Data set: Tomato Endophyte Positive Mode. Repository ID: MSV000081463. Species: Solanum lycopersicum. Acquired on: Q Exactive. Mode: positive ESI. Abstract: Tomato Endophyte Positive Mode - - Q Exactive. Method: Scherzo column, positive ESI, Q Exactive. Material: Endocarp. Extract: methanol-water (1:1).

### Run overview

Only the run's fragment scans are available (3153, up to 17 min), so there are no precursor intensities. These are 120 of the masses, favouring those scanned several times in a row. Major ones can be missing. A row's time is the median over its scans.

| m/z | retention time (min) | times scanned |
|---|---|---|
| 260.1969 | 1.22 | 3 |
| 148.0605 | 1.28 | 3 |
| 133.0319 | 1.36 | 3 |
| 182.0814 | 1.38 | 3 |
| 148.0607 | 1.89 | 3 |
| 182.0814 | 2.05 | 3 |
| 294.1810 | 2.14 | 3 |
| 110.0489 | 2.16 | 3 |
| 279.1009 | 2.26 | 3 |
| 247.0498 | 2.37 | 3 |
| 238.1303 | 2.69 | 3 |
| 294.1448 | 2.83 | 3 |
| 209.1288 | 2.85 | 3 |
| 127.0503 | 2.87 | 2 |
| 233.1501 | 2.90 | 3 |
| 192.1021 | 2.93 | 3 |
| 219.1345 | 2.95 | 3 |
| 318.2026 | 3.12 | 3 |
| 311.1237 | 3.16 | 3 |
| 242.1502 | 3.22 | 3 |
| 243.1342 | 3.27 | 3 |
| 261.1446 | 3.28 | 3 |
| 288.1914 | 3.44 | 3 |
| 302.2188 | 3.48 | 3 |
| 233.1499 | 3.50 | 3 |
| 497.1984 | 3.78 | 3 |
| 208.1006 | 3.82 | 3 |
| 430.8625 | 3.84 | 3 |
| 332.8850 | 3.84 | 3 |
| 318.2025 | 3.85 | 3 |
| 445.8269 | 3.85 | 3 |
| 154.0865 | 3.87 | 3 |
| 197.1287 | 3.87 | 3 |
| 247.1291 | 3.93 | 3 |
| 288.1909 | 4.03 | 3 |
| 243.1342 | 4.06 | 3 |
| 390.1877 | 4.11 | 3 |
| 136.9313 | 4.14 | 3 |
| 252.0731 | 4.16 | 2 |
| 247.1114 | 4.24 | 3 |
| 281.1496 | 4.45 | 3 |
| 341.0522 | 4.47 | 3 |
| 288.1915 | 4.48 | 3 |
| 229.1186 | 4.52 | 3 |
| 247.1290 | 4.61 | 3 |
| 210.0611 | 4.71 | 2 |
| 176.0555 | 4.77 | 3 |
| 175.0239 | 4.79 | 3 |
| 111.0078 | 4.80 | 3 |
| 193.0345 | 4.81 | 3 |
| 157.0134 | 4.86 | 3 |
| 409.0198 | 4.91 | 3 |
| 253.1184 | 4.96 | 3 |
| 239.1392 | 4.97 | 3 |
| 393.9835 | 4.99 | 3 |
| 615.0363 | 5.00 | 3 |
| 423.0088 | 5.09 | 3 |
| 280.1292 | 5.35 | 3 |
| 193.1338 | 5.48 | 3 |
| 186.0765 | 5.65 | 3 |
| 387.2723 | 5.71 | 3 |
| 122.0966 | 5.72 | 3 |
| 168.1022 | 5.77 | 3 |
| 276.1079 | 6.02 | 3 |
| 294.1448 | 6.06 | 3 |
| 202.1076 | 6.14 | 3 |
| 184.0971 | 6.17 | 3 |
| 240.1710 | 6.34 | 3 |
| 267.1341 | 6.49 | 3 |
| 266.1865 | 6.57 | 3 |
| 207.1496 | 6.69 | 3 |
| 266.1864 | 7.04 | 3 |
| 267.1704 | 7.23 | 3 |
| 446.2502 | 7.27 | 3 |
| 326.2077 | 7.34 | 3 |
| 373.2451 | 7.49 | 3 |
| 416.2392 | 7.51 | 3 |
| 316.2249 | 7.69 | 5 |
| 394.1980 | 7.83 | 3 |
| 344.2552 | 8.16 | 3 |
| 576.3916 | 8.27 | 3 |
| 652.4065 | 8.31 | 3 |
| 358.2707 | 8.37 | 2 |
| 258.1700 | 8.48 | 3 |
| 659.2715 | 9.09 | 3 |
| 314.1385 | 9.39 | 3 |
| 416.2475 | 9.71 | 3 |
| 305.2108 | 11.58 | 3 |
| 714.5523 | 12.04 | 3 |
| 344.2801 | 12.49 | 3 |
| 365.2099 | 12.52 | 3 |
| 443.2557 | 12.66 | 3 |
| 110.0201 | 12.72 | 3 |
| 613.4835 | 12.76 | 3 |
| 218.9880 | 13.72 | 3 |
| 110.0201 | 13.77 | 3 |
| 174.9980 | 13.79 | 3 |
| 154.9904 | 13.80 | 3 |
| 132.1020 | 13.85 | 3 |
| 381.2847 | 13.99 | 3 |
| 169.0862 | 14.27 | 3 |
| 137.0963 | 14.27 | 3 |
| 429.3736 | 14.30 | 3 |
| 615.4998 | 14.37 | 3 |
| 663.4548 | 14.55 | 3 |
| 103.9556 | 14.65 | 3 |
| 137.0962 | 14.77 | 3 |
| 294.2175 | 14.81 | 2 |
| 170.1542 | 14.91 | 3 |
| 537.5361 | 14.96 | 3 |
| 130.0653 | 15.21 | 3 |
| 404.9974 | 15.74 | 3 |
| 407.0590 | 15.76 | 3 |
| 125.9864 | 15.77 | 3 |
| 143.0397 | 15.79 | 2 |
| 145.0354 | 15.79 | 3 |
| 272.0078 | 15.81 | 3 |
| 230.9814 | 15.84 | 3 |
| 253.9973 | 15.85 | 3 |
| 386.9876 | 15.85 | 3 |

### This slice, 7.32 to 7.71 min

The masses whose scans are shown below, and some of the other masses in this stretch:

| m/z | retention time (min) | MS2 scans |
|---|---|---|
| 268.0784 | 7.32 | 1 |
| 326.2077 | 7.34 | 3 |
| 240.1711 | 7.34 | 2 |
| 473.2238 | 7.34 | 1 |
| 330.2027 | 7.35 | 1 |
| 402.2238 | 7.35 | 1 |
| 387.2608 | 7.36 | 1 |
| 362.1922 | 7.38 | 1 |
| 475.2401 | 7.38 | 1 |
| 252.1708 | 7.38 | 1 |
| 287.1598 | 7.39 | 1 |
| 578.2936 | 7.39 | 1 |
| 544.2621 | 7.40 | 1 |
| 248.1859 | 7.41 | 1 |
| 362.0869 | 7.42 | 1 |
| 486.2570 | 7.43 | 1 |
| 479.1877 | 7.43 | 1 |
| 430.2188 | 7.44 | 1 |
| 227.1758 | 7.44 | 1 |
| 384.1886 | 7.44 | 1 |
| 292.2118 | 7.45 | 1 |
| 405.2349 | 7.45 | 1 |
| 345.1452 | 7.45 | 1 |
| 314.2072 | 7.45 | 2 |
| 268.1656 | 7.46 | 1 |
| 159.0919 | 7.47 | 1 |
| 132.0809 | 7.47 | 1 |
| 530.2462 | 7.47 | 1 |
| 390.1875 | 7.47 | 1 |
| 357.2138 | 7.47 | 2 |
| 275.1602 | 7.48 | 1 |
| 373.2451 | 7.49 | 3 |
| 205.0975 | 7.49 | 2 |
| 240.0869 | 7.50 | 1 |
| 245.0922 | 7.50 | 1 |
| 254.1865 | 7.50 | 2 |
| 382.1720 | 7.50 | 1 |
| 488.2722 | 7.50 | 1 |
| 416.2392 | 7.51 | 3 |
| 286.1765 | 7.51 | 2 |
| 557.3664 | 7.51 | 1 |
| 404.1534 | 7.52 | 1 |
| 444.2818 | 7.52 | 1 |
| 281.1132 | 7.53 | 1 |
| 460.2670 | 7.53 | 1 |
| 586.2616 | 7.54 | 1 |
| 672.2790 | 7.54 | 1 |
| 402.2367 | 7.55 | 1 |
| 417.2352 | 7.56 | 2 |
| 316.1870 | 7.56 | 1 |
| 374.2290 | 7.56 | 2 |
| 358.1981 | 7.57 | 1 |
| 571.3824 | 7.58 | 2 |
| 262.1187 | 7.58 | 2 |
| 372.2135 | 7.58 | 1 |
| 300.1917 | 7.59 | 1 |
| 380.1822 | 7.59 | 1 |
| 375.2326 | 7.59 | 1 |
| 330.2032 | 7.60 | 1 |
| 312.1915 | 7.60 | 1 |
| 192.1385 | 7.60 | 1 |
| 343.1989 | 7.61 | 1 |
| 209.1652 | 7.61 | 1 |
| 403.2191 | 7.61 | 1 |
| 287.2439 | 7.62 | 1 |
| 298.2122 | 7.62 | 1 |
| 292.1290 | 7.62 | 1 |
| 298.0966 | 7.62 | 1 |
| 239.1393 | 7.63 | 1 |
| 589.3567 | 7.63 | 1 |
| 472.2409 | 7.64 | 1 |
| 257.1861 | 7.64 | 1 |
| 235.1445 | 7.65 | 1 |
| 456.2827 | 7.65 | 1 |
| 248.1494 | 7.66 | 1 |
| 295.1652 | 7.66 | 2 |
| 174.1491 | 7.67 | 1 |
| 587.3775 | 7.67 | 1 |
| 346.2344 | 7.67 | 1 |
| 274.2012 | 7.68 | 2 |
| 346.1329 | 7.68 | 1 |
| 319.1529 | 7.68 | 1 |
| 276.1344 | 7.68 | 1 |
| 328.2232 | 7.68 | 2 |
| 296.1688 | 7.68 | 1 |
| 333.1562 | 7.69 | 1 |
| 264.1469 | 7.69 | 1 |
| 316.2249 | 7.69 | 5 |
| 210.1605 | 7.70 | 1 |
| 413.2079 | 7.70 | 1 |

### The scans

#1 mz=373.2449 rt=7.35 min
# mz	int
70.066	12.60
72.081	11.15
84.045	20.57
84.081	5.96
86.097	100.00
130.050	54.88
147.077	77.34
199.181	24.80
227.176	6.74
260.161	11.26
[M+H]+ of C17H32N4O5; a weak lead is Ile-Ile-Gln, CCC(C)C(N)C(=O)NC(C(=O)NC(CCC(N)=O)C(=O)O)C(C)CC or something close to it.
Peak formulas, by exact mass:
  260.161 C11H22N3O4+
  227.176 C12H23N2O2+
  199.181 C11H23N2O+
  147.077 C5H11N2O3+
  130.050 C5H8NO3+
  86.097 C5H12N+
  84.081 C5H10N+
  84.045 C4H6NO+
  72.081 C4H10N+
  70.066 C4H8N+
Ranked candidates for C17H32N4O5 [M+H]+:
  Ile-Ile-Gln, CCC(C)C(N)C(=O)NC(C(=O)NC(CCC(N)=O)C(=O)O)C(C)CC 0.09
  Ile-Leu-Gln, CCC(C)C(N)C(=O)NC(CC(C)C)C(=O)NC(CCC(N)=O)C(=O)O 0.04
  Leu-Leu-Gln, CC(C)CC(N)C(=O)NC(CC(C)C)C(=O)NC(CCC(N)=O)C(=O)O 0.03
  something else 0.84

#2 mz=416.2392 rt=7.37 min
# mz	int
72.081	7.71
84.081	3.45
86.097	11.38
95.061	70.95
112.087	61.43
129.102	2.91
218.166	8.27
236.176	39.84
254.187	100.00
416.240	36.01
Ion C19H34N3O7+, likely [M+H]+ of C19H33N3O7; structure open.
Peak formulas, by exact mass:
  416.240 precursor
  254.187 C13H24N3O2+
  236.176 C13H22N3O+
  218.166 C13H20N3+
  112.087 C5H10N3+
  95.061 C5H7N2+
  86.097 C5H12N+
  72.081 C4H10N+

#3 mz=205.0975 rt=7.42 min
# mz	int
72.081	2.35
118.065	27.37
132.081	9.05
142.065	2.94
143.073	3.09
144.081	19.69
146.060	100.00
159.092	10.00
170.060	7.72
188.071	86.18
Level 2: Tryptophan | C11H12N2O2 | [M+H]+ | NC(Cc1c[nH]c2ccccc12)C(=O)O The isomer O=C(O)CNCc1c[nH]c2ccccc12 fits about as well.
Peak formulas, by exact mass:
  188.071 C11H10NO2+
  170.060 C11H8NO+
  159.092 C10H11N2+
  146.060 C9H8NO+
  144.081 C10H10N+
  142.065 C10H8N+
  132.081 C9H10N+
  118.065 C8H8N+

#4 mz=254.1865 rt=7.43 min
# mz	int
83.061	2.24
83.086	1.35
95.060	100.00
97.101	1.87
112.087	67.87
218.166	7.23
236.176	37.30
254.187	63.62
The ion is C13H24N3O2+.
Peak formulas, by exact mass:
  254.187 precursor
  236.176 C13H22N3O+
  218.166 C13H20N3+
  112.087 C5H10N3+
  95.060 C5H7N2+

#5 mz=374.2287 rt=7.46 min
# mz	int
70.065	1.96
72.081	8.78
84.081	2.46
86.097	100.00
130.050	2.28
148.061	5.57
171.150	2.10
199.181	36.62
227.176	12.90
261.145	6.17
[M+H]+ of C17H31N3O6; a weak lead is Ile-Ile-Glu, CCC(C)C(N)C(=O)NC(C(=O)NC(CCC(=O)O)C(=O)O)C(C)CC or something close to it.
Peak formulas, by exact mass:
  261.145 C11H21N2O5+
  227.176 C12H23N2O2+
  199.181 C11H23N2O+
  148.061 C5H10NO4+
  86.097 C5H12N+
  72.081 C4H10N+
Ranked candidates for C17H31N3O6 [M+H]+:
  Ile-Ile-Glu, CCC(C)C(N)C(=O)NC(C(=O)NC(CCC(=O)O)C(=O)O)C(C)CC 0.17
  Leu-Leu-Glu, CC(C)CC(N)C(=O)NC(CC(C)C)C(=O)NC(CCC(=O)O)C(=O)O 0.10
  Ile-Leu-Glu, CCC(C)C(N)C(=O)NC(CC(C)C)C(=O)NC(CCC(=O)O)C(=O)O 0.07
  Leu-Ile-Glu, CCC(C)C(NC(=O)C(N)CC(C)C)C(=O)NC(CCC(=O)O)C(=O)O 0.05
  something else 0.61

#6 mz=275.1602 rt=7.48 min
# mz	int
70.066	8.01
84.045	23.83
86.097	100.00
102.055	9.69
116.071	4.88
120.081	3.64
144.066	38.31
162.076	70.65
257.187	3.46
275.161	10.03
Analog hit: Leu-Glu | CC(C)CC(N)C(=O)NC(CCC(=O)O)C(=O)O | [M+H]+ | delta +14.0157 | +CH2. 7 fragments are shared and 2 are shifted. Ion C12H23N2O5+, neutral C12H22N2O5. Most simply one more CH2 (methylated form or homolog), position undetermined. The formula is firmer than the structure.
Peak formulas, by exact mass:
  275.161 precursor
  162.076 C6H12NO4+
  144.066 C6H10NO3+
  116.071 C5H10NO2+
  102.055 C4H8NO2+
  86.097 C5H12N+
  84.045 C4H6NO+
  70.066 C4H8N+

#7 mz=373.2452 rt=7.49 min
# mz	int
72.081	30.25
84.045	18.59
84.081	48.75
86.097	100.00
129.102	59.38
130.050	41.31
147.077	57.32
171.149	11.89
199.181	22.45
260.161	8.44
[M+H]+ of C17H32N4O5; a weak lead is Ile-Ile-Gln, CCC(C)C(N)C(=O)NC(C(=O)NC(CCC(N)=O)C(=O)O)C(C)CC or something close to it.
Peak formulas, by exact mass:
  260.161 C11H22N3O4+
  199.181 C11H23N2O+
  171.149 C9H19N2O+
  147.077 C5H11N2O3+
  130.050 C5H8NO3+
  129.102 C6H13N2O+
  86.097 C5H12N+
  84.081 C5H10N+
  84.045 C4H6NO+
  72.081 C4H10N+
Ranked candidates for C17H32N4O5 [M+H]+:
  Ile-Ile-Gln, CCC(C)C(N)C(=O)NC(C(=O)NC(CCC(N)=O)C(=O)O)C(C)CC 0.16
  Ile-Leu-Gln, CCC(C)C(N)C(=O)NC(CC(C)C)C(=O)NC(CCC(N)=O)C(=O)O 0.05
  Leu-Ile-Gln, CCC(C)C(NC(=O)C(N)CC(C)C)C(=O)NC(CCC(N)=O)C(=O)O 0.04
  Leu-Leu-Gln, CC(C)CC(N)C(=O)NC(CC(C)C)C(=O)NC(CCC(N)=O)C(=O)O 0.04
  something else 0.71

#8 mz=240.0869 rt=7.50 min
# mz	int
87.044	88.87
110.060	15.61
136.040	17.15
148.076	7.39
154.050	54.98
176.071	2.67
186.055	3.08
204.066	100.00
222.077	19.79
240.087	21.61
Ion C11H14NO5+, likely [M+H]+ of C11H13NO5; structure open.
Peak formulas, by exact mass:
  240.087 precursor
  222.077 C11H12NO4+
  204.066 C11H10NO3+
  154.050 C7H8NO3+
  148.076 C9H10NO+
  136.040 C7H6NO2+
  110.060 C6H8NO+
  87.044 C4H7O2+
Ranked candidates for C11H13NO5 [M+H]+:
  O=C(O)CCCNc1cc(C(=O)O)ccc1O (in silico) 0.13
  Nc1ccc(C(=O)O)cc1OCCCC(=O)O (in silico) 0.04
  something else 0.83

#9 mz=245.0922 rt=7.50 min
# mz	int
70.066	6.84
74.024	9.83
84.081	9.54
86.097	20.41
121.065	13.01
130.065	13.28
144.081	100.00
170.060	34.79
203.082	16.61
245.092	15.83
Ion formula probably C13H13N2O3+. Another ion of the same compound would help confirm this.
Peak formulas, by exact mass:
  245.092 precursor
  203.082 C11H11N2O2+
  170.060 C11H8NO+
  144.081 C10H10N+
  130.065 C9H8N+
  121.065 C8H9O+
  74.024 C2H4NO2+
  70.066 C4H8N+

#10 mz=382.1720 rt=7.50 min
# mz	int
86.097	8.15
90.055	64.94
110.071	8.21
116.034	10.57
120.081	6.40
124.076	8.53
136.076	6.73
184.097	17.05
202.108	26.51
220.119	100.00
[M+H]+ of C15H27NO10; a weak lead is CC(C)(COC1OC(CO)C(O)C(O)C1O)C(O)C(=O)NCCC(=O)O or something close to it.
Peak formulas, by exact mass:
  220.119 C9H18NO5+
  202.108 C9H16NO4+
  184.097 C9H14NO3+
  136.076 C8H10NO+
  124.076 C7H10NO+
  120.081 C8H10N+
  116.034 C4H6NO3+
  90.055 C3H8NO2+
  86.097 C5H12N+
Ranked candidates for C15H27NO10 [M+H]+:
  CC(C)(COC1OC(CO)C(O)C(O)C1O)C(O)C(=O)NCCC(=O)O 0.23
  something else 0.77

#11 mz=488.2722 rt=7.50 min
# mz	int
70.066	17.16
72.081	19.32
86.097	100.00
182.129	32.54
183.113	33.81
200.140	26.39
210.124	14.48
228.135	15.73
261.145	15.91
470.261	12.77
Ion C21H38N5O8+, likely [M+H]+ of C21H37N5O8; structure open.
Peak formulas, by exact mass:
  470.261 C21H36N5O7+
  261.145 C11H21N2O5+
  228.135 C10H18N3O3+
  210.124 C10H16N3O2+
  200.140 C9H18N3O2+
  183.113 C9H15N2O2+
  182.129 C9H16N3O+
  86.097 C5H12N+
  72.081 C4H10N+
  70.066 C4H8N+

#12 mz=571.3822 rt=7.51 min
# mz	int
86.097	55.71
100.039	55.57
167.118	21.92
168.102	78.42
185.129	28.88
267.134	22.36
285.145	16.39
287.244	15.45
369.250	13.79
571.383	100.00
Likely NCCCCCNC(=O)CCC(=O)NCCCCCNC(=O)CCC(=O)NCCCCCNC(=O)CCC(=O)O (C27H50N6O7, [M+H]+).
Peak formulas, by exact mass:
  571.383 precursor
  369.250 C18H33N4O4+
  287.244 C14H31N4O2+
  285.145 C13H21N2O5+
  267.134 C13H19N2O4+
  185.129 C9H17N2O2+
  168.102 C9H14NO2+
  167.118 C9H15N2O+
  100.039 C4H6NO2+
  86.097 C5H12N+
Ranked candidates for C27H50N6O7 [M+H]+:
  NCCCCCNC(=O)CCC(=O)NCCCCCNC(=O)CCC(=O)NCCCCCNC(=O)CCC(=O)O 0.73
  something else 0.27

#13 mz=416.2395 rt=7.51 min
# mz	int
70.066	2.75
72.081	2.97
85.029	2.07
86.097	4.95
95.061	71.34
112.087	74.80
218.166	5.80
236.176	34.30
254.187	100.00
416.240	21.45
Ion C19H34N3O7+, likely [M+H]+ of C19H33N3O7; structure open.
Peak formulas, by exact mass:
  416.240 precursor
  254.187 C13H24N3O2+
  236.176 C13H22N3O+
  218.166 C13H20N3+
  112.087 C5H10N3+
  95.061 C5H7N2+
  86.097 C5H12N+

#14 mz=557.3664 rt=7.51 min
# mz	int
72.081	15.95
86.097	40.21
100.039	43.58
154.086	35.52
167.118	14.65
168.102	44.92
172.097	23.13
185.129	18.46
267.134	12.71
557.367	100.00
Ion C26H49N6O7+, likely [M+H]+ of C26H48N6O7; structure open.
Peak formulas, by exact mass:
  557.367 precursor
  267.134 C13H19N2O4+
  185.129 C9H17N2O2+
  172.097 C8H14NO3+
  168.102 C9H14NO2+
  167.118 C9H15N2O+
  154.086 C8H12NO2+
  100.039 C4H6NO2+
  86.097 C5H12N+
  72.081 C4H10N+
Ranked candidates for C26H48N6O7 [M+H]+:
  NCCCCNC(=O)CCC(=O)NCCCCCNC(=O)CCC(=O)NCCCCCNC(=O)CCC(=O)O (in silico) 0.20
  something else 0.80

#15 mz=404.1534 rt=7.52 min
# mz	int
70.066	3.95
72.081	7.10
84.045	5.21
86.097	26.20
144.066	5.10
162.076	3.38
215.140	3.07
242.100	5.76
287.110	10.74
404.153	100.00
Comes out with scan 10, and the two masses fit one molecule, C15H27NO10, as [M+H]+ there and [M+Na]+ here. The ion is then C15H27NNaO10+.
Peak formulas, by exact mass:
  404.153 precursor
  287.110 C11H20NaO7+
  242.100 C9H17NNaO5+
  162.076 C6H12NO4+
  144.066 C6H10NO3+
  86.097 C5H12N+
  84.045 C4H6NO+
  72.081 C4H10N+
  70.066 C4H8N+

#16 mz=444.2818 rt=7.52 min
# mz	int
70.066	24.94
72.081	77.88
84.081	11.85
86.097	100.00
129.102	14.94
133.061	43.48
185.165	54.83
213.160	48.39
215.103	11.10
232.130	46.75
Ion C20H38N5O6+, likely [M+H]+ of C20H37N5O6; structure open. Likely class: Polypeptides.
Peak formulas, by exact mass:
  232.130 C9H18N3O4+
  215.103 C9H15N2O4+
  213.160 C11H21N2O2+
  185.165 C10H21N2O+
  133.061 C4H9N2O3+
  129.102 C6H13N2O+
  86.097 C5H12N+
  84.081 C5H10N+
  72.081 C4H10N+
  70.066 C4H8N+
Ranked candidates for C20H37N5O6 [M+H]+:
  CC(C)CC(N)C(=O)NC(C(=O)NC(C(=O)NC(CC(N)=O)C(=O)O)C(C)C)C(C)C (in silico) 0.11
  CC(C)CC(NC(=O)C(N)C(C)C)C(=O)NC(C(=O)NC(CC(N)=O)C(=O)O)C(C)C 0.04
  something else 0.85

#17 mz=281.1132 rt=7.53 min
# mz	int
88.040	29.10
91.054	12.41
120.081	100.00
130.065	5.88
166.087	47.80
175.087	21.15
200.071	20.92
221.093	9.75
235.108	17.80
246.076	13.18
Neutral formula C13H16N2O5 ([M+H]+); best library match Asp-Phe, SMILES NC(CC(=O)O)C(=O)NC(Cc1ccccc1)C(=O)O.
Peak formulas, by exact mass:
  246.076 C13H12NO4+
  235.108 C12H15N2O3+
  221.093 C11H13N2O3+
  200.071 C12H10NO2+
  175.087 C10H11N2O+
  166.087 C9H12NO2+
  130.065 C9H8N+
  120.081 C8H10N+ phenylalanine immonium
  91.054 C7H7+ benzyl/tropylium
  88.040 C3H6NO2+

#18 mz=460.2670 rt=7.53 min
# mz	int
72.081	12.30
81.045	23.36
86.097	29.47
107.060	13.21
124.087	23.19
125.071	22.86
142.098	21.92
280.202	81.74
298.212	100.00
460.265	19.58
Ion C21H38N3O8+, likely [M+H]+ of C21H37N3O8; structure open.
Peak formulas, by exact mass:
  460.265 precursor
  298.212 C15H28N3O3+
  280.202 C15H26N3O2+
  142.098 C6H12N3O+
  125.071 C6H9N2O+
  124.087 C6H10N3+
  107.060 C6H7N2+
  86.097 C5H12N+
  81.045 C4H5N2+
  72.081 C4H10N+

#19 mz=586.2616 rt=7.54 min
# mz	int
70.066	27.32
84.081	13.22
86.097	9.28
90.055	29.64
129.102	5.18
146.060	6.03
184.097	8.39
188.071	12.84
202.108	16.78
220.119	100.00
By mass alone: 129.102 C6H13N2O+, 90.055 C3H8NO2+, 86.097 C5H12N+, 84.081 C5H10N+, 70.066 C4H8N+.

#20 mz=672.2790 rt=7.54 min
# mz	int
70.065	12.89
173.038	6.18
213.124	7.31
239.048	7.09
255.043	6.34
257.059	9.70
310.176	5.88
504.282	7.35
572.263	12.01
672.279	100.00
By mass alone: 70.065 C4H8N+.

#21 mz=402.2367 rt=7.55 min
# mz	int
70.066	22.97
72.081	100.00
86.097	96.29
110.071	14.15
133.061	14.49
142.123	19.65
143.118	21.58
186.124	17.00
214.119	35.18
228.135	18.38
Ion C17H32N5O6+, likely [M+H]+ of C17H31N5O6; structure open.
Peak formulas, by exact mass:
  228.135 C10H18N3O3+
  214.119 C9H16N3O3+
  186.124 C8H16N3O2+
  143.118 C7H15N2O+
  142.123 C8H16NO+
  133.061 C4H9N2O3+
  110.071 C5H8N3+
  86.097 C5H12N+
  72.081 C4H10N+
  70.066 C4H8N+

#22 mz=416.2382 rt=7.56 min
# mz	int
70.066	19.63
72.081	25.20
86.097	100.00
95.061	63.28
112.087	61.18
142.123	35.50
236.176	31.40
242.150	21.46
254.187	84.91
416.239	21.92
Ion C19H34N3O7+, likely [M+H]+ of C19H33N3O7; structure open.
Peak formulas, by exact mass:
  416.239 precursor
  254.187 C13H24N3O2+
  242.150 C11H20N3O3+
  236.176 C13H22N3O+
  142.123 C8H16NO+
  112.087 C5H10N3+
  95.061 C5H7N2+
  86.097 C5H12N+
  72.081 C4H10N+
  70.066 C4H8N+
Ranked candidates for C19H33N3O7 [M+H]+:
  O=C(CCCCCCCOC1OC(CO)C(O)C(O)C1O)NCCc1cnc[nH]1 (in silico) 0.06
  CC(CCCCCC(=O)NCCc1cnc[nH]1)OC1OC(CO)C(O)C(O)C1O (in silico) 0.06
  CCCCCC(CC(=O)NCCc1cnc[nH]1)OC1OC(CO)C(O)C(O)C1O (in silico) 0.04
  something else 0.84

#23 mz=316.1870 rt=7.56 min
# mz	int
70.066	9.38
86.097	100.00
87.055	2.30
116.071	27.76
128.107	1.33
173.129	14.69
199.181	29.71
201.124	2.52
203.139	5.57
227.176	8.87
Ion C14H26N3O5+, likely [M+H]+ of C14H25N3O5; structure open.
Peak formulas, by exact mass:
  227.176 C12H23N2O2+
  203.139 C9H19N2O3+
  199.181 C11H23N2O+
  173.129 C8H17N2O2+
  116.071 C5H10NO2+
  86.097 C5H12N+
  70.066 C4H8N+
Ranked candidates for C14H25N3O5 [M+H]+:
  Ser-Ile-Pro, CCC(C)C(NC(=O)C(N)CO)C(=O)N1CCCC1C(=O)O 0.17
  Ser-Leu-Pro, CC(C)CC(NC(=O)C(N)CO)C(=O)N1CCCC1C(=O)O 0.05
  Ile-Ser-Pro, CCC(C)C(N)C(=O)NC(CO)C(=O)N1CCCC1C(=O)O 0.05
  something else 0.73

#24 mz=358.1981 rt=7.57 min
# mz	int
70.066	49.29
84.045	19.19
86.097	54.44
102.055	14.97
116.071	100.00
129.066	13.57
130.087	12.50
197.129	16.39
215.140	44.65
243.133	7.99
Ion C16H28N3O6+, likely [M+H]+ of C16H27N3O6; structure open. Likely class: Carboxylic acids and derivatives.
Peak formulas, by exact mass:
  243.133 C11H19N2O4+
  215.140 C10H19N2O3+
  197.129 C10H17N2O2+
  130.087 C6H12NO2+
  129.066 C5H9N2O2+
  116.071 C5H10NO2+
  102.055 C4H8NO2+
  86.097 C5H12N+
  84.045 C4H6NO+
  70.066 C4H8N+
Ranked candidates for C16H27N3O6 [M+H]+:
  Glu-Leu-Pro, CC(C)CC(NC(=O)C(N)CCC(=O)O)C(=O)N1CCCC1C(=O)O 0.09
  Ile-Glu-Pro, CCC(C)C(N)C(=O)NC(CCC(=O)O)C(=O)N1CCCC1C(=O)O 0.05
  Leu-Glu-Pro, CC(C)CC(N)C(=O)NC(CCC(=O)O)C(=O)N1CCCC1C(=O)O 0.04
  Glu-Ile-Pro, CCC(C)C(NC(=O)C(N)CCC(=O)O)C(=O)N1CCCC1C(=O)O 0.03
  something else 0.79

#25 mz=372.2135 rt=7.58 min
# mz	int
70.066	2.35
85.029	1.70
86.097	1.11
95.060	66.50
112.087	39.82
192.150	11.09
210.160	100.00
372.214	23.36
Ion C17H30N3O6+, likely [M+H]+ of C17H29N3O6; structure open.
Peak formulas, by exact mass:
  372.214 precursor
  210.160 C11H20N3O+
  192.150 C11H18N3+
  112.087 C5H10N3+
  95.060 C5H7N2+
Ranked candidates for C17H29N3O6 [M+H]+:
  CCCCCC(=O)NCCc1cncn1C1OC(CO)C(O)C(O)C1O (in silico) 0.13
  something else 0.87

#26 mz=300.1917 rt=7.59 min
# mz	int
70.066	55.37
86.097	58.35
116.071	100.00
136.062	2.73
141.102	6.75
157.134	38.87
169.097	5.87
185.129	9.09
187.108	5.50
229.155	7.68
Ion C14H26N3O4+, likely [M+H]+ of C14H25N3O4; structure open. Likely class: Carboxylic acids and derivatives.
Peak formulas, by exact mass:
  229.155 C11H21N2O3+
  187.108 C8H15N2O3+
  185.129 C9H17N2O2+
  169.097 C8H13N2O2+
  157.134 C8H17N2O+
  141.102 C7H13N2O+
  116.071 C5H10NO2+
  86.097 C5H12N+
  70.066 C4H8N+
Ranked candidates for C14H25N3O4 [M+H]+:
  Ala-Ile-Pro, CCC(C)C(NC(=O)C(C)N)C(=O)N1CCCC1C(=O)O 0.11
  Ala-Leu-Pro, CC(C)CC(NC(=O)C(C)N)C(=O)N1CCCC1C(=O)O 0.09
  something else 0.80

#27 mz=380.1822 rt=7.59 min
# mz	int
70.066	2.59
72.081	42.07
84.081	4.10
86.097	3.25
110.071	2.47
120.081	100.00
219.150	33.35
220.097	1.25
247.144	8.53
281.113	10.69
[M+H]+ of C18H25N3O6; a weak lead is Val-Phe-Asp, CC(C)C(N)C(=O)NC(Cc1ccccc1)C(=O)NC(CC(=O)O)C(=O)O or something close to it. Likely class: Polypeptides.
Peak formulas, by exact mass:
  281.113 C13H17N2O5+
  247.144 C14H19N2O2+
  219.150 C13H19N2O+
  120.081 C8H10N+
  84.081 C5H10N+
  72.081 C4H10N+

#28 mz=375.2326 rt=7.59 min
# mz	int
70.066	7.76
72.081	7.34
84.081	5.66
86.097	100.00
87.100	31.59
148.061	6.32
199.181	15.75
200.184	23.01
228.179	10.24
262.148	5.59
Ion C17H32N3O6+, likely [M+H]+ of C17H31N3O6; structure open. The selected precursor is its M+1 isotope peak.

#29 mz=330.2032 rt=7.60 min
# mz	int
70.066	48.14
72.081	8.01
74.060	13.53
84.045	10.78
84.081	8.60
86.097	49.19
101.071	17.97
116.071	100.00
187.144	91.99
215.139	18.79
Ion C15H28N3O5+, likely [M+H]+ of C15H27N3O5; structure open. Likely class: Carboxylic acids and derivatives.
Peak formulas, by exact mass:
  215.139 C10H19N2O3+
  187.144 C9H19N2O2+
  116.071 C5H10NO2+
  101.071 C4H9N2O+
  86.097 C5H12N+
  84.081 C5H10N+
  84.045 C4H6NO+
  74.060 C3H8NO+
  72.081 C4H10N+
  70.066 C4H8N+
Ranked candidates for C15H27N3O5 [M+H]+:
  Thr-Ile-Pro, CCC(C)C(NC(=O)C(N)C(C)O)C(=O)N1CCCC1C(=O)O 0.17
  Thr-Leu-Pro, CC(C)CC(NC(=O)C(N)C(C)O)C(=O)N1CCCC1C(=O)O 0.09
  something else 0.74

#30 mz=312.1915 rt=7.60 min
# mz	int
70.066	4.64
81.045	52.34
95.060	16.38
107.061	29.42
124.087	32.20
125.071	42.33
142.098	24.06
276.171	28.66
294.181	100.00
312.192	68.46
Ion C15H26N3O4+, likely [M+H]+ of C15H25N3O4; structure open.
Peak formulas, by exact mass:
  312.192 precursor
  294.181 C15H24N3O3+
  276.171 C15H22N3O2+
  142.098 C6H12N3O+
  125.071 C6H9N2O+
  124.087 C6H10N3+
  107.061 C6H7N2+
  95.060 C5H7N2+
  81.045 C4H5N2+
  70.066 C4H8N+
Ranked candidates for C15H25N3O4 [M+H]+:
  O=C(O)CCCCCCCC(=O)NC(CO)Cc1cnc[nH]1 (in silico) 0.22
  something else 0.78

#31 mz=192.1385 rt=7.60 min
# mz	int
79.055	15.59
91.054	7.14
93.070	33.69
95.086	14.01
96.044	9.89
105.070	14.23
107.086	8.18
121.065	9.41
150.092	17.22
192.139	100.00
The ion is C12H18NO+.
Peak formulas, by exact mass:
  192.139 precursor
  150.092 C9H12NO+
  121.065 C8H9O+
  107.086 C8H11+
  105.070 C8H9+
  96.044 C5H6NO+
  95.086 C7H11+
  93.070 C7H9+
  91.054 C7H7+
  79.055 C6H7+

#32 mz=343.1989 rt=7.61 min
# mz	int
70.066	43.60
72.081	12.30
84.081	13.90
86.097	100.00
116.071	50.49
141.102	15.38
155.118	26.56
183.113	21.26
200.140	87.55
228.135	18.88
Ion C15H27N4O5+, likely [M+H]+ of C15H26N4O5; structure open.
Peak formulas, by exact mass:
  228.135 C10H18N3O3+
  200.140 C9H18N3O2+
  183.113 C9H15N2O2+
  155.118 C8H15N2O+
  141.102 C7H13N2O+
  116.071 C5H10NO2+
  86.097 C5H12N+
  84.081 C5H10N+
  72.081 C4H10N+
  70.066 C4H8N+
Ranked candidates for C15H26N4O5 [M+H]+:
  Asn-Ile-Pro, CCC(C)C(NC(=O)C(N)CC(N)=O)C(=O)N1CCCC1C(=O)O 0.27
  Asn-Leu-Pro, CC(C)CC(NC(=O)C(N)CC(N)=O)C(=O)N1CCCC1C(=O)O 0.09
  something else 0.64

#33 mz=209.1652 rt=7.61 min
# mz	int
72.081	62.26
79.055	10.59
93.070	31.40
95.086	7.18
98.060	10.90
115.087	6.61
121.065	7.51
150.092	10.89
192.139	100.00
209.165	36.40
The ion is C12H21N2O+.
Peak formulas, by exact mass:
  209.165 precursor
  192.139 C12H18NO+
  150.092 C9H12NO+
  121.065 C8H9O+
  115.087 C5H11N2O+
  98.060 C5H8NO+
  95.086 C7H11+
  93.070 C7H9+
  79.055 C6H7+
  72.081 C4H10N+

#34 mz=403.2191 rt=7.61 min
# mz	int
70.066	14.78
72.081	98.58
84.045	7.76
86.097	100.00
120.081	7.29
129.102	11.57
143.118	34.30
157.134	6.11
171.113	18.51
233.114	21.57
Ion C17H31N4O7+, likely [M+H]+ of C17H30N4O7; structure open.
Peak formulas, by exact mass:
  233.114 C9H17N2O5+
  171.113 C8H15N2O2+
  157.134 C8H17N2O+
  143.118 C7H15N2O+
  129.102 C6H13N2O+
  120.081 C8H10N+
  86.097 C5H12N+
  84.045 C4H6NO+
  72.081 C4H10N+
  70.066 C4H8N+
Ranked candidates for C17H30N4O7 [M+H]+:
  CC(C)CC(NC(=O)CN)C(=O)NC(C(=O)NC(CC(=O)O)C(=O)O)C(C)C (in silico) 0.07
  CCC(C)C(NC(=O)CN)C(=O)NC(C(=O)NC(CC(=O)O)C(=O)O)C(C)C (in silico) 0.04
  something else 0.89

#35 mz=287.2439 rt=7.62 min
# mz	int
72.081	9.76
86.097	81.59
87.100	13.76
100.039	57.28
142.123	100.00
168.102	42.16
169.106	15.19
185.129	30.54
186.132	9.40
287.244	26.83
By mass alone: 142.123 C8H16NO+, 100.039 C4H6NO2+, 86.097 C5H12N+, 72.081 C4H10N+.

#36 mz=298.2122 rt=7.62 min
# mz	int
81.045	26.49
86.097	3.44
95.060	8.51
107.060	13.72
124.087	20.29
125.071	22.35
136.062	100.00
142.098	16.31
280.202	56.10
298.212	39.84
Ion formula probably C15H28N3O3+. A better scan would help confirm this.
Peak formulas, by exact mass:
  298.212 precursor
  280.202 C15H26N3O2+
  142.098 C6H12N3O+
  125.071 C6H9N2O+
  124.087 C6H10N3+
  107.060 C6H7N2+
  95.060 C5H7N2+
  81.045 C4H5N2+

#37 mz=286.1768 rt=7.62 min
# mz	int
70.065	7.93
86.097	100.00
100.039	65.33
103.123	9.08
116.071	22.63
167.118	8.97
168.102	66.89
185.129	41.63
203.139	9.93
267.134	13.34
Ion C13H24N3O4+, likely [M+H]+ of C13H23N3O4; structure open.
Peak formulas, by exact mass:
  203.139 C9H19N2O3+
  185.129 C9H17N2O2+
  168.102 C9H14NO2+
  167.118 C9H15N2O+
  116.071 C5H10NO2+
  103.123 C5H15N2+
  100.039 C4H6NO2+
  86.097 C5H12N+
  70.065 C4H8N+

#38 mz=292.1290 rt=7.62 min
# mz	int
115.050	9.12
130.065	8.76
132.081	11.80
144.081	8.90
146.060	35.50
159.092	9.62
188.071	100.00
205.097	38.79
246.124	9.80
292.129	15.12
Likely NC(CO)C(=O)NC(Cc1c[nH]c2ccccc12)C(=O)O or a close isomer (C14H17N3O4, [M+H]+).
Peak formulas, by exact mass:
  292.129 precursor
  246.124 C13H16N3O2+
  205.097 C11H13N2O2+
  188.071 C11H10NO2+
  159.092 C10H11N2+
  146.060 C9H8NO+
  144.081 C10H10N+
  132.081 C9H10N+
  130.065 C9H8N+
  115.050 C4H7N2O2+

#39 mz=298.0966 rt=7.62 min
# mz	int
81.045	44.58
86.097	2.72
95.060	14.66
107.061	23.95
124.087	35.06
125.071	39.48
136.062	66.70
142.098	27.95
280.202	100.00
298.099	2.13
The ion is C11H16N5O3S+. Likely class: 5'-deoxyribonucleosides.
Peak formulas, by exact mass:
  298.099 precursor
  142.098 C6H12N3O+
  136.062 C5H6N5+
  125.071 C6H9N2O+
  124.087 C6H10N3+
  107.061 C6H7N2+
  95.060 C5H7N2+
  81.045 C4H5N2+

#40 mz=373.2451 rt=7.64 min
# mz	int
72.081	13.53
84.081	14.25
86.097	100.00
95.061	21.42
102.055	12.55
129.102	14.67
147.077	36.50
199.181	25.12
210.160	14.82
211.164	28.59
Ion formula probably C17H33N4O5+.
Peak formulas, by exact mass:
  210.160 C11H20N3O+
  199.181 C11H23N2O+
  147.077 C5H11N2O3+
  129.102 C6H13N2O+
  102.055 C4H8NO2+
  95.061 C5H7N2+
  86.097 C5H12N+
  84.081 C5H10N+
  72.081 C4H10N+
Ranked candidates for C17H32N4O5 [M+H]+:
  Ile-Ile-Gln, CCC(C)C(N)C(=O)NC(C(=O)NC(CCC(N)=O)C(=O)O)C(C)CC 0.15
  Leu-Ile-Gln, CCC(C)C(NC(=O)C(N)CC(C)C)C(=O)NC(CCC(N)=O)C(=O)O 0.11
  Leu-Leu-Gln, CC(C)CC(N)C(=O)NC(CC(C)C)C(=O)NC(CCC(N)=O)C(=O)O 0.07
  Ile-Leu-Gln, CCC(C)C(N)C(=O)NC(CC(C)C)C(=O)NC(CCC(N)=O)C(=O)O 0.05
  something else 0.62

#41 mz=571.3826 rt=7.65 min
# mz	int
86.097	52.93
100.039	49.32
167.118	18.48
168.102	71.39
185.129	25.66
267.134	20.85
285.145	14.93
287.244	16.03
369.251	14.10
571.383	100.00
Likely NCCCCCNC(=O)CCC(=O)NCCCCCNC(=O)CCC(=O)NCCCCCNC(=O)CCC(=O)O (C27H50N6O7, [M+H]+). Likely class: Fatty Acyls.
Peak formulas, by exact mass:
  571.383 precursor
  369.251 C18H33N4O4+
  287.244 C14H31N4O2+
  285.145 C13H21N2O5+
  267.134 C13H19N2O4+
  185.129 C9H17N2O2+
  168.102 C9H14NO2+
  167.118 C9H15N2O+
  100.039 C4H6NO2+
  86.097 C5H12N+
Ranked candidates for C27H50N6O7 [M+H]+:
  NCCCCCNC(=O)CCC(=O)NCCCCCNC(=O)CCC(=O)NCCCCCNC(=O)CCC(=O)O 0.73
  something else 0.27

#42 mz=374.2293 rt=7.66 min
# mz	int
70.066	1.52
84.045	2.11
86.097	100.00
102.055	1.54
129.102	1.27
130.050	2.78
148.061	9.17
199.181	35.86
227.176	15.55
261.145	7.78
[M+H]+ of C17H31N3O6; a weak lead is Ile-Ile-Glu, CCC(C)C(N)C(=O)NC(C(=O)NC(CCC(=O)O)C(=O)O)C(C)CC or something close to it.
Peak formulas, by exact mass:
  261.145 C11H21N2O5+
  227.176 C12H23N2O2+
  199.181 C11H23N2O+
  148.061 C5H10NO4+
  86.097 C5H12N+
Ranked candidates for C17H31N3O6 [M+H]+:
  Ile-Ile-Glu, CCC(C)C(N)C(=O)NC(C(=O)NC(CCC(=O)O)C(=O)O)C(C)CC 0.17
  Leu-Leu-Glu, CC(C)CC(N)C(=O)NC(CC(C)C)C(=O)NC(CCC(=O)O)C(=O)O 0.10
  Ile-Leu-Glu, CCC(C)C(N)C(=O)NC(CC(C)C)C(=O)NC(CCC(=O)O)C(=O)O 0.07
  Leu-Ile-Glu, CCC(C)C(NC(=O)C(N)CC(C)C)C(=O)NC(CCC(=O)O)C(=O)O 0.05
  something else 0.61

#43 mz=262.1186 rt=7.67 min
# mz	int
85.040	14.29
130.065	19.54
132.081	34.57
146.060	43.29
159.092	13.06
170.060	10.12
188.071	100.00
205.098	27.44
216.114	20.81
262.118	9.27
[M+H]+ of C13H15N3O3; a weak lead is Glycyl-tryptophan, NCC(=O)NC(Cc1c[nH]c2ccccc12)C(=O)O or something close to it.
Peak formulas, by exact mass:
  262.118 precursor
  216.114 C12H14N3O+
  205.098 C11H13N2O2+
  188.071 C11H10NO2+
  170.060 C11H8NO+
  159.092 C10H11N2+
  146.060 C9H8NO+
  132.081 C9H10N+
  130.065 C9H8N+
  85.040 C3H5N2O+

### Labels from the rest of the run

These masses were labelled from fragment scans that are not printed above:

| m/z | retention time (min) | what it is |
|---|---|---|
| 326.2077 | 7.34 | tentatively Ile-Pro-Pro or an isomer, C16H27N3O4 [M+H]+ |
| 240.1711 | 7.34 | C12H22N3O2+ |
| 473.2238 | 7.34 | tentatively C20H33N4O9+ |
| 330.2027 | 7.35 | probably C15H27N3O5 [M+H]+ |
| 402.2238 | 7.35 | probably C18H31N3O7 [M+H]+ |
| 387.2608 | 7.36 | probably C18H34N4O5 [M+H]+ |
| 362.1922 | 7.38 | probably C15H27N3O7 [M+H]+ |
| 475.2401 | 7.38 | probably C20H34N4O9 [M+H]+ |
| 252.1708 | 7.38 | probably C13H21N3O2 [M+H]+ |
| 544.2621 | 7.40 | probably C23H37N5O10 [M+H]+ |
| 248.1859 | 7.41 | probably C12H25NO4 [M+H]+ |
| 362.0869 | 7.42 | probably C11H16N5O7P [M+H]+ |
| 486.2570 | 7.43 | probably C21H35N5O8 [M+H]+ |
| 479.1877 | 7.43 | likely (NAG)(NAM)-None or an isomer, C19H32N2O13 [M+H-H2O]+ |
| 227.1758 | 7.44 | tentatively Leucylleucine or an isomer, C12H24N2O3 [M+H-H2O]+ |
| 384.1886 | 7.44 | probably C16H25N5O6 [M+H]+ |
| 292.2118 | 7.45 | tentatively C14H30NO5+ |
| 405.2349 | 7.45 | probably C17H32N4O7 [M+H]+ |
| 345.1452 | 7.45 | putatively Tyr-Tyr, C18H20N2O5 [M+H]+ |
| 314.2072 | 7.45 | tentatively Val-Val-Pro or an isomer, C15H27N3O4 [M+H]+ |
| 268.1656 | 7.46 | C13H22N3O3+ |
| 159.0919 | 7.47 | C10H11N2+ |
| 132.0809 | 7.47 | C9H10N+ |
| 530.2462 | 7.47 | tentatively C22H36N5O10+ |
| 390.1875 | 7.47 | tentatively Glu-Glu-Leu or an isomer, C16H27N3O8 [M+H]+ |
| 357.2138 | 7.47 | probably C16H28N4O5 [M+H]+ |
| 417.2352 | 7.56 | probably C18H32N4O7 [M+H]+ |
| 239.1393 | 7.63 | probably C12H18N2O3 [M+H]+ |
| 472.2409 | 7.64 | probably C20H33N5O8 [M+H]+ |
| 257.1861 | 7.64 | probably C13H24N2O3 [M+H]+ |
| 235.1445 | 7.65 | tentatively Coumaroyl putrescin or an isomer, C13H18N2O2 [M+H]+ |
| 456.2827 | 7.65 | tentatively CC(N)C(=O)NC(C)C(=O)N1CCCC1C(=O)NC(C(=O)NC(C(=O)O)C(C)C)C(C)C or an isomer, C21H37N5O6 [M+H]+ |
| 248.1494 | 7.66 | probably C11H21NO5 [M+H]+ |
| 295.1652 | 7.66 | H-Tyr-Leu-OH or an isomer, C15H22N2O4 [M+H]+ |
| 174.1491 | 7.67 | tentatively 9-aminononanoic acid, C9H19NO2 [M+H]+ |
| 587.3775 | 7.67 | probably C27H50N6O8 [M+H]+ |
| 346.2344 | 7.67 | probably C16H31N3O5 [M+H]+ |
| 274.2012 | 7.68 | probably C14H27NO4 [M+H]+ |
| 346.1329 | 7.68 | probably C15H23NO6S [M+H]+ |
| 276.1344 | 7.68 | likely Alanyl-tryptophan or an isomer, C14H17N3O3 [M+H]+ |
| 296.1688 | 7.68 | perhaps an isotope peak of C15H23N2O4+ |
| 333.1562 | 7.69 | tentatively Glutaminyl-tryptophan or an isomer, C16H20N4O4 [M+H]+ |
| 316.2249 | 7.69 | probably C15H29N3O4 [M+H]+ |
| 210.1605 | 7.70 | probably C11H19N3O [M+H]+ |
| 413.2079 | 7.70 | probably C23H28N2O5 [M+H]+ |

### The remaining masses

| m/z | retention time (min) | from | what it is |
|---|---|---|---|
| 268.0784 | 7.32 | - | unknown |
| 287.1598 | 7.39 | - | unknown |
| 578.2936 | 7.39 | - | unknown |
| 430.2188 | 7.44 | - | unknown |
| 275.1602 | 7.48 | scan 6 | probably C12H22N2O5 [M+H]+ |
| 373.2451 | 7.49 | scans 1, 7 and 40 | tentatively Ile-Ile-Gln or an isomer, C17H32N4O5 [M+H]+ |
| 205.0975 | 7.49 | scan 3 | putatively Tryptophan or an isomer, C11H12N2O2 [M+H]+ |
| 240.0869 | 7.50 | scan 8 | probably C11H13NO5 [M+H]+ |
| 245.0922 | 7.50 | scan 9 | tentatively C13H13N2O3+ |
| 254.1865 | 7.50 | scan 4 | C13H24N3O2+ |
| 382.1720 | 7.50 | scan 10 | tentatively CC(C)(COC1OC(CO)C(O)C(O)C1O)C(O)C(=O)NCCC(=O)O or an isomer, C15H27NO10 [M+H]+ |
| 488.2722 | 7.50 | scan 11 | probably C21H37N5O8 [M+H]+ |
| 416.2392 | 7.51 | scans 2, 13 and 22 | probably C19H33N3O7 [M+H]+ |
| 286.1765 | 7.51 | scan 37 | probably C13H23N3O4 [M+H]+ |
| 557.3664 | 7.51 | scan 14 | probably C26H48N6O7 [M+H]+ |
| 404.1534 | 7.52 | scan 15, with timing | probably [M+Na]+ of the molecule that gives 382.1720 (C15H27NO10) |
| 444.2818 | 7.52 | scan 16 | probably C20H37N5O6 [M+H]+ |
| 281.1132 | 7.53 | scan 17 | putatively Asp-Phe, C13H16N2O5 [M+H]+ |
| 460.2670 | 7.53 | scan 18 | probably C21H37N3O8 [M+H]+ |
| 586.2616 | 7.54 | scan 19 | unknown |
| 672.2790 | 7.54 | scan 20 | unknown |
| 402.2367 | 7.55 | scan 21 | probably C17H31N5O6 [M+H]+ |
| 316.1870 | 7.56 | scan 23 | probably C14H25N3O5 [M+H]+ |
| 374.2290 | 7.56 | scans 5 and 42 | tentatively Ile-Ile-Glu or an isomer, C17H31N3O6 [M+H]+ |
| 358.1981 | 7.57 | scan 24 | probably C16H27N3O6 [M+H]+ |
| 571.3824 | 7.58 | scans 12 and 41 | likely NCCCCCNC(=O)CCC(=O)NCCCCCNC(=O)CCC(=O)NCCCCCNC(=O)CCC(=O)O, C27H50N6O7 [M+H]+, usually a lab contaminant |
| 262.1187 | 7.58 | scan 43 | tentatively Glycyl-tryptophan or an isomer, C13H15N3O3 [M+H]+ |
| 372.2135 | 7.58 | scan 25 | probably C17H29N3O6 [M+H]+ |
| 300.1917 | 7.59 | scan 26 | probably C14H25N3O4 [M+H]+ |
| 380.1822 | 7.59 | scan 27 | tentatively Val-Phe-Asp or an isomer, C18H25N3O6 [M+H]+ |
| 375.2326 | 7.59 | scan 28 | perhaps an isotope peak of C17H32N3O6+ |
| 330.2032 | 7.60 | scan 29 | probably C15H27N3O5 [M+H]+ |
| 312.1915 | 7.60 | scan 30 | probably C15H25N3O4 [M+H]+ |
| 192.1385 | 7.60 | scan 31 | C12H18NO+ |
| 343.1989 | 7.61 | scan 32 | probably C15H26N4O5 [M+H]+ |
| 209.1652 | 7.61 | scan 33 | C12H21N2O+ |
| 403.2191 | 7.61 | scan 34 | probably C17H30N4O7 [M+H]+ |
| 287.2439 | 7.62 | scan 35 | unknown |
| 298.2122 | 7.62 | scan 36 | tentatively C15H28N3O3+ |
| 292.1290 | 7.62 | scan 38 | likely NC(CO)C(=O)NC(Cc1c[nH]c2ccccc12)C(=O)O or an isomer, C14H17N3O4 [M+H]+ |
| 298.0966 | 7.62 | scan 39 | C11H16N5O3S+ |
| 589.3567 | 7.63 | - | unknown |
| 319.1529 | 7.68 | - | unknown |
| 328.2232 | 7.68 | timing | probably [M+H-H2O]+ of the molecule that gives 346.2344 (C16H31N3O5) |
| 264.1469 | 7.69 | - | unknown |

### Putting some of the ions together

- At 7.50 min, 2 masses probably come from one molecule, tentatively CC(C)(COC1OC(CO)C(O)C(O)C1O)C(O)C(=O)NCCC(=O)O or an isomer (C15H27NO10): 382.1720 [M+H]+ and 404.1534 [M+Na]+.
- At 7.67 min, 2 masses probably come from one molecule, C16H31N3O5: 346.2344 [M+H]+ and 328.2232 [M+H-H2O]+.